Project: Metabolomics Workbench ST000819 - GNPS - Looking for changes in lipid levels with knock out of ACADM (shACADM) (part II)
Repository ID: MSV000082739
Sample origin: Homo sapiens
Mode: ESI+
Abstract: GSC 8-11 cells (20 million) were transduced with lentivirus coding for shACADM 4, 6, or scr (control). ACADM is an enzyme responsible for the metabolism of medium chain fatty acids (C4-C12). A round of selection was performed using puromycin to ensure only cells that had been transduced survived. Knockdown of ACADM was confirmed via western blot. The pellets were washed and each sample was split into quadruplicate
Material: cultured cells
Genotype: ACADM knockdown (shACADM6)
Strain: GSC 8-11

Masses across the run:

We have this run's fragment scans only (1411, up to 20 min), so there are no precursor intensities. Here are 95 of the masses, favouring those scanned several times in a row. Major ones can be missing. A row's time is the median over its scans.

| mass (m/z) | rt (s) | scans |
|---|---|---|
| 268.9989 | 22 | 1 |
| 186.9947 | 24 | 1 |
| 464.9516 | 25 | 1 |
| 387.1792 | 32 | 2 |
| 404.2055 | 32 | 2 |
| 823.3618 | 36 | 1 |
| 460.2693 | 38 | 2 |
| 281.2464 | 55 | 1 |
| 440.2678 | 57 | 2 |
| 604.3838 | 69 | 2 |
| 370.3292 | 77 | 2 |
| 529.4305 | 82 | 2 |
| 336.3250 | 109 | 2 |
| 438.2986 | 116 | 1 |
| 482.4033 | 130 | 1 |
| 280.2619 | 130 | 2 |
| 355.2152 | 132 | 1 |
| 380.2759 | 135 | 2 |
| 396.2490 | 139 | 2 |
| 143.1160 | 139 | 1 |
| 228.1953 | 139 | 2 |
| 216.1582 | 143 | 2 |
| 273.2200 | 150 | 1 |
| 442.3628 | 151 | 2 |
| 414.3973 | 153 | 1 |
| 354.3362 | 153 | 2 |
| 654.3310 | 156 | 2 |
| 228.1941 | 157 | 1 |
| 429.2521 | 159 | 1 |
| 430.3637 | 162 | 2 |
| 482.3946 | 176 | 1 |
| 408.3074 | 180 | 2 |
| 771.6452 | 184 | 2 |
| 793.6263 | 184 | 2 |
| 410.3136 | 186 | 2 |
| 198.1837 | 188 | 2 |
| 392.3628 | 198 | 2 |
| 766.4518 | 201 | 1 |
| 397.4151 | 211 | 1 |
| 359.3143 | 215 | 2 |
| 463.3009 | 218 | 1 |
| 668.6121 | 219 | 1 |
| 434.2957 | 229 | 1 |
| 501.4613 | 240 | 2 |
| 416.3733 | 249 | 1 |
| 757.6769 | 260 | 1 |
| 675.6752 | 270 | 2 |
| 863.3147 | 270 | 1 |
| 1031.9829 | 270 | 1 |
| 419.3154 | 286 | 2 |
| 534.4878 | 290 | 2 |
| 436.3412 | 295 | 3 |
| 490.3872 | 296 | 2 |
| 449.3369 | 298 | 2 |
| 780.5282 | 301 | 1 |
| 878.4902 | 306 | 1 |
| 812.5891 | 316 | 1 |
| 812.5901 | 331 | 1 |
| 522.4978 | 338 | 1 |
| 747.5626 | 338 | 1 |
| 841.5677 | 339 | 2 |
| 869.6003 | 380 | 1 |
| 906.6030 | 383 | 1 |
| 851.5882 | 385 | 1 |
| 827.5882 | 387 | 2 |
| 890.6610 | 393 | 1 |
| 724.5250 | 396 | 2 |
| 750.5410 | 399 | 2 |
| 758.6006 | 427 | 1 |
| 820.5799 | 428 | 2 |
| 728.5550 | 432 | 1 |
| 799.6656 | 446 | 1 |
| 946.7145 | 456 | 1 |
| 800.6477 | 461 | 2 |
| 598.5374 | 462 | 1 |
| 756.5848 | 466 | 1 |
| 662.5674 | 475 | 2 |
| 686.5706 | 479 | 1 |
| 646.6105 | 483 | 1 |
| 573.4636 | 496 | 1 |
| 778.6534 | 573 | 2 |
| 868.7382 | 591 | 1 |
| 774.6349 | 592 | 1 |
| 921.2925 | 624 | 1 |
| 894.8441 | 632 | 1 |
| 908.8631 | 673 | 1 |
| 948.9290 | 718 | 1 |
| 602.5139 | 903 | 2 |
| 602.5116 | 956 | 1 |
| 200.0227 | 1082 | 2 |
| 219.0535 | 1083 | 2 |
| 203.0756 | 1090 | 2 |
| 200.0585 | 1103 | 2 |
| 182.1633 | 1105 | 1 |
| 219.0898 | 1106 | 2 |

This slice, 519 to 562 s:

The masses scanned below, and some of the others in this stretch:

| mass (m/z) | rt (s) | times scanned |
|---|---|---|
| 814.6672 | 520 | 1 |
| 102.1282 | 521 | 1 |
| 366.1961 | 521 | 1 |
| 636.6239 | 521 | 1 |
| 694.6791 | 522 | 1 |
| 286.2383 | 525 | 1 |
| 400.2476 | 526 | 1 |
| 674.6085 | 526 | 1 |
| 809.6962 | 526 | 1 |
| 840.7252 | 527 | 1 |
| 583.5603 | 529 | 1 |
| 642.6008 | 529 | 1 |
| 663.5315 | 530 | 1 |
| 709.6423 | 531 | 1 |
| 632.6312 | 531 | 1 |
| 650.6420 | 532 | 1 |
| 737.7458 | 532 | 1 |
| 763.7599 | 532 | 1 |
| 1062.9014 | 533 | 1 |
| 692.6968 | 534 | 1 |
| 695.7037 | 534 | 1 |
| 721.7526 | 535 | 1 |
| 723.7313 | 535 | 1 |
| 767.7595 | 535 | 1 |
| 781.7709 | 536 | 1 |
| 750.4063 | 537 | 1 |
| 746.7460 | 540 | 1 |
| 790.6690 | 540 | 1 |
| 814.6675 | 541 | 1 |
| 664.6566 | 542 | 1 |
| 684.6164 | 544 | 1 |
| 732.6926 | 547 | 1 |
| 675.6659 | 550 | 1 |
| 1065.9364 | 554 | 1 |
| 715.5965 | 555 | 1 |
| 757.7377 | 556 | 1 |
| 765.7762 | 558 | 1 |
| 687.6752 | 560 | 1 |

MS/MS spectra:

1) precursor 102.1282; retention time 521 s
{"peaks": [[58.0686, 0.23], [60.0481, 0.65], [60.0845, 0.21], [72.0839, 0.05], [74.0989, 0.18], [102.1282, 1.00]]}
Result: Tentative composition C6H16N+. Much of the strong signal is not assigned to this ion.

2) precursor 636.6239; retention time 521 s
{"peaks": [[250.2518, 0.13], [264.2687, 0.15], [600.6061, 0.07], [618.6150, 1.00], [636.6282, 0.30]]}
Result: Tentatively the lipid Cer 41:1;O2 (C41H81NO3, [M+H]+). Estimated probability 0.55.
Assigned peaks:
- 636.6282 C41H82NO3+ precursor
- 618.6150 C41H80NO2+ (H2O lost)
- 600.6061 C41H78NO+ (2 H2O lost)
- 264.2687 C18H34N+
- 250.2518 C17H32N+

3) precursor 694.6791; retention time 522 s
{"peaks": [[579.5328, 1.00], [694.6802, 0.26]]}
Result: Likely inorganic or metal-containing ion. Estimated probability 0.80.

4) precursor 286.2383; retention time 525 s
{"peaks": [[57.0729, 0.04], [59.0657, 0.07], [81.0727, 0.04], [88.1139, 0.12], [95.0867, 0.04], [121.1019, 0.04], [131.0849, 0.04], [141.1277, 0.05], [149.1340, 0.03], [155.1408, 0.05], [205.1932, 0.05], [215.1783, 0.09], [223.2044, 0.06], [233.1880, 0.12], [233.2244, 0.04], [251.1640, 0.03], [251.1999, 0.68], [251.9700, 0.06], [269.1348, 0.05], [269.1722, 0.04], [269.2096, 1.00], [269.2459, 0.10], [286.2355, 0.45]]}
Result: Tentative composition C16H32NO3+. Estimated probability 0.80.
Assigned peaks:
- 286.2355 C16H32NO3+ precursor
- 269.2096 C16H29O3+ (NH3 lost)
- 251.1999 C16H27O2+ (H2O + NH3 lost)
- 233.1880 C16H25O+ (2 H2O + NH3 lost)
- 223.2044 C15H27O+ (CH5NO2 lost)
- 215.1783 C16H23+
- 205.1932 C15H25+
- 141.1277 C9H17O+

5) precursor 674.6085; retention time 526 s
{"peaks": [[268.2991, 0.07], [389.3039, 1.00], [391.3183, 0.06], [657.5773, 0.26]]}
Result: Ion C43H80NO4+, likely [M+NH4]+ of C43H76O4; structure open. Estimated probability 0.97. Class: Glycerolipids.
Assigned peaks:
- 657.5773 C43H77O4+ (NH3 lost)
- 391.3183 C25H43O3+
- 389.3039 C25H41O3+
- 268.2991 C18H38N+

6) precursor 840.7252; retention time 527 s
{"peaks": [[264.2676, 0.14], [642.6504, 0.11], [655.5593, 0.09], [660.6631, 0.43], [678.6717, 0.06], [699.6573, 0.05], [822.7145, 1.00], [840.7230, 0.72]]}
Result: Ion C50H98NO8+, likely [M+H]+ of C50H97NO8; structure open. Estimated probability 0.99. Class: Sphingolipids.
Assigned peaks:
- 840.7230 C50H98NO8+ precursor
- 822.7145 C50H96NO7+ (H2O lost)
- 678.6717 C44H88NO3+
- 660.6631 C44H86NO2+
- 642.6504 C44H84NO+
- 264.2676 C18H34N+

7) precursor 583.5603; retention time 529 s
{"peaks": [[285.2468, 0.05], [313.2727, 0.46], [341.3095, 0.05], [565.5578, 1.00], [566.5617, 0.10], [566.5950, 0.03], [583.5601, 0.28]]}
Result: Ion formula C37H75O4+; adduct and structure open. Estimated probability 1.00. Class: Glycerolipids.
Assigned peaks:
- 583.5601 C37H75O4+ precursor
- 565.5578 C37H73O3+ (H2O lost)
- 313.2727 C19H37O3+

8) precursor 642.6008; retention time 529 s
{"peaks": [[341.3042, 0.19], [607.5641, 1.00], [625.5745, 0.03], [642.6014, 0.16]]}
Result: Tentative composition C39H80NO5+.
Assigned peaks:
- 642.6014 C39H80NO5+ precursor
- 607.5641 C39H75O4+ (H2O + NH3 lost)
- 341.3042 C21H41O3+

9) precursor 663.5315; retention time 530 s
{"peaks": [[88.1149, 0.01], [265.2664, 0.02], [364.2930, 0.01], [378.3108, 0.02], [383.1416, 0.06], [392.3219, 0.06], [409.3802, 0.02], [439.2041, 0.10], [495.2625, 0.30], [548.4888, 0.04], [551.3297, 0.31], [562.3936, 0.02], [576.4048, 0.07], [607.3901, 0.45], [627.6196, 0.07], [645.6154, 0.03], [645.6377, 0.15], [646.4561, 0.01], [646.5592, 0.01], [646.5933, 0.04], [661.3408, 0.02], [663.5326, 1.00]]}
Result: Ion formula C39H76KO5+; adduct and structure open. This ion alone may not settle the call.

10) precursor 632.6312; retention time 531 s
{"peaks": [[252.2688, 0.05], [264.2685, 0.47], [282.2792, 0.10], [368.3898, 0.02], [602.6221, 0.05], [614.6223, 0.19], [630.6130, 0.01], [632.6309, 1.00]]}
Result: Ion formula C42H82NO2+; adduct and structure open. Estimated probability 1.00. Class: Sphingolipids.
Assigned peaks:
- 632.6309 C42H82NO2+ precursor
- 614.6223 C42H80NO+ (H2O lost)
- 602.6221 C41H80NO+ (CH2O lost)
- 368.3898 C24H50NO+
- 282.2792 C18H36NO+
- 264.2685 C18H34N+
- 252.2688 C17H34N+

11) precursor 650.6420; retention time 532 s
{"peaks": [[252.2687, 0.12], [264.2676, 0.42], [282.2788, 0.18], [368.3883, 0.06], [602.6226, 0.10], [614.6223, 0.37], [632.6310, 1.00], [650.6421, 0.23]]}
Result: ceramide; Cer 18:1;O2/24:0; C42H83NO3; [M+H]+.
Assigned peaks:
- 650.6421 C42H84NO3+ precursor
- 632.6310 C42H82NO2+ (H2O lost)
- 614.6223 C42H80NO+ (2 H2O lost)
- 602.6226 C41H80NO+ (CH4O2 lost)
- 368.3883 C24H50NO+
- 282.2788 C18H36NO+
- 264.2676 C18H34N+
- 252.2687 C17H34N+

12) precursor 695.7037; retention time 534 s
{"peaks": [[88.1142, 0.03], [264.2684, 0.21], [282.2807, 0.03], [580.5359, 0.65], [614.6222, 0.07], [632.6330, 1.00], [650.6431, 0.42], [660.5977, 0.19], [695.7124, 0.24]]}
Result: Tentative composition C44H91N2O3+. Estimated probability 0.69.
Assigned peaks:
- 650.6431 C42H84NO3+ (C2H7N lost)
- 632.6330 C42H82NO2+
- 614.6222 C42H80NO+
- 264.2684 C18H34N+

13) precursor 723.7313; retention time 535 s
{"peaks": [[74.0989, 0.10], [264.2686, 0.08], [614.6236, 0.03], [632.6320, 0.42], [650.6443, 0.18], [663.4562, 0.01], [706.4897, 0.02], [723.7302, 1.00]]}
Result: Ranked ion formulas (unconfirmed): C46H95N2O3+, score 0.14.

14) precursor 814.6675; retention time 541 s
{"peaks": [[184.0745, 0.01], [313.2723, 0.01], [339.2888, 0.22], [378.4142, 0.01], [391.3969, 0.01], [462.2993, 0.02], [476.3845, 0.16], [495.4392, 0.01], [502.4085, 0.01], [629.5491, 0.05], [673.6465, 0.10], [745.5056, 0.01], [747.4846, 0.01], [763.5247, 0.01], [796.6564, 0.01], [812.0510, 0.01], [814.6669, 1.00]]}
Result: Tentatively the lipid PE O-42:2 (C47H92NO7P, [M+H]+). Estimated probability 0.59.
Assigned peaks:
- 814.6669 C47H93NO7P+ precursor
- 796.6564 C47H91NO6P+ (H2O lost)
- 673.6465 C45H85O3+
- 476.3845 C26H55NO4P+
- 462.2993 C23H45NO6P+
- 339.2888 C21H39O3+
- 313.2723 C19H37O3+

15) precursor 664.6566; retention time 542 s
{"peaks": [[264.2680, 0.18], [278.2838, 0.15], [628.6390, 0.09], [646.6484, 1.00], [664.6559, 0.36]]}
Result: Ion C43H86NO3+, likely [M+H]+ of C43H85NO3; structure open. Estimated probability 0.99. Class: Sphingolipids.
Assigned peaks:
- 664.6559 C43H86NO3+ precursor
- 646.6484 C43H84NO2+ (H2O lost)
- 628.6390 C43H82NO+ (2 H2O lost)
- 278.2838 C19H36N+
- 264.2680 C18H34N+

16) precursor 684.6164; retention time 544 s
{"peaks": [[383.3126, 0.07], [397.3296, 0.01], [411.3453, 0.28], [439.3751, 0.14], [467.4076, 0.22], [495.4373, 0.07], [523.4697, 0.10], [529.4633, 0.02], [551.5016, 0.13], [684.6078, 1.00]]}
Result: Ion C41H82NO6+, likely [M+NH4]+ of C41H78O6; structure open. Estimated probability 1.00. Class: Glycerolipids.
Assigned peaks:
- 684.6078 C41H82NO6+ precursor
- 551.5016 C35H67O4+
- 523.4697 C33H63O4+
- 495.4373 C31H59O4+
- 467.4076 C29H55O4+
- 439.3751 C27H51O4+
- 411.3453 C25H47O4+
- 383.3126 C23H43O4+

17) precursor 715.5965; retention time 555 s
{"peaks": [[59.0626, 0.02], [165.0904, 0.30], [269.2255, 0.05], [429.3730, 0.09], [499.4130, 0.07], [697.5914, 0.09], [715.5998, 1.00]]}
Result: Ranked ion formulas (unconfirmed): C44H79N2O5+, score 0.11.

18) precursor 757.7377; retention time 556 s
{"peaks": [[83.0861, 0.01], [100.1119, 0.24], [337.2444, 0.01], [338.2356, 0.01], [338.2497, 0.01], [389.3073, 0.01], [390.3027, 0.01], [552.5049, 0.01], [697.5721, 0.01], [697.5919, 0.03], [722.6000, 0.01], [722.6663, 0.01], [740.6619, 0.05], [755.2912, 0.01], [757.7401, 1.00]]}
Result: Ranked ion formulas (unconfirmed): C46H97N2O5+, score 0.14. By mass alone: 100.1119 C6H14N+.

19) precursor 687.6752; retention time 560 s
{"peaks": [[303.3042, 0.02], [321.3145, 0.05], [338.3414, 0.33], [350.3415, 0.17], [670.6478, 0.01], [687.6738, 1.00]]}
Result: Tentative composition C45H87N2O2+. Estimated probability 0.42.
Assigned peaks:
- 687.6738 C45H87N2O2+ precursor
- 350.3415 C23H44NO+
- 338.3414 C22H44NO+
- 321.3145 C22H41O+
- 303.3042 C22H39+

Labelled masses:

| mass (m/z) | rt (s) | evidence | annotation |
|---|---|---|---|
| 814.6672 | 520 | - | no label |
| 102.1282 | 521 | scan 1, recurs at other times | tentatively C6H16N+ (the spectrum may be mixed) (perhaps background, or a peak's tail) |
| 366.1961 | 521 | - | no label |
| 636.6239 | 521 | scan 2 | tentatively Cer 41:1;O2, C41H81NO3 [M+H]+ |
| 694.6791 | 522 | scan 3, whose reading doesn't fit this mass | no label |
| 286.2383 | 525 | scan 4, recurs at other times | tentatively C16H32NO3+ (perhaps background, or a peak's tail) |
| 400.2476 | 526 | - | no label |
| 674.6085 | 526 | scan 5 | probably C43H76O4 [M+NH4]+ |
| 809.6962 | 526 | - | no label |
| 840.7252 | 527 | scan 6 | probably C50H97NO8 [M+H]+ |
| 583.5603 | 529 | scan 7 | C37H75O4+ |
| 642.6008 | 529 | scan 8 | tentatively C39H80NO5+ |
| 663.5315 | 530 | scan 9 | probably C39H76KO5+ |
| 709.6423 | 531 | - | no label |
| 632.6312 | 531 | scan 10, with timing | probably [M+H-H2O]+ of the molecule that gives 650.6420 (Cer 18:1;O2/24:0) |
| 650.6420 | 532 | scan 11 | Cer 18:1;O2/24:0, C42H83NO3 [M+H]+ |
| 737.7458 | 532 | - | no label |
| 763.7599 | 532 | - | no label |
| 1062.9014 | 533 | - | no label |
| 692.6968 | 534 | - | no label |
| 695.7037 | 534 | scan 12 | tentatively C44H91N2O3+ |
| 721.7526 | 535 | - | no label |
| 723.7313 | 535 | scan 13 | no label |
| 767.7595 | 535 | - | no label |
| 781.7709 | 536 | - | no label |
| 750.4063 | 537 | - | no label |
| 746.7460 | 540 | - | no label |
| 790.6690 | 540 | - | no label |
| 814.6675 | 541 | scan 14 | tentatively PE O-42:2, C47H92NO7P [M+H]+ |
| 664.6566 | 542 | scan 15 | probably C43H85NO3 [M+H]+ |
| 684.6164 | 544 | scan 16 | probably C41H78O6 [M+NH4]+ |
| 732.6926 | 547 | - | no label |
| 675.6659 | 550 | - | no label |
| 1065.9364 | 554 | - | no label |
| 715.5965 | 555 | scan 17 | no label |
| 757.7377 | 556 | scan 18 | no label |
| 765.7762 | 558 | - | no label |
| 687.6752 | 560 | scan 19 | tentatively C45H87N2O2+ |

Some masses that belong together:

- At 532 s, 2 masses probably come from one molecule, Cer 18:1;O2/24:0 (C42H83NO3): 650.6420 [M+H]+ and 632.6312 [M+H-H2O]+.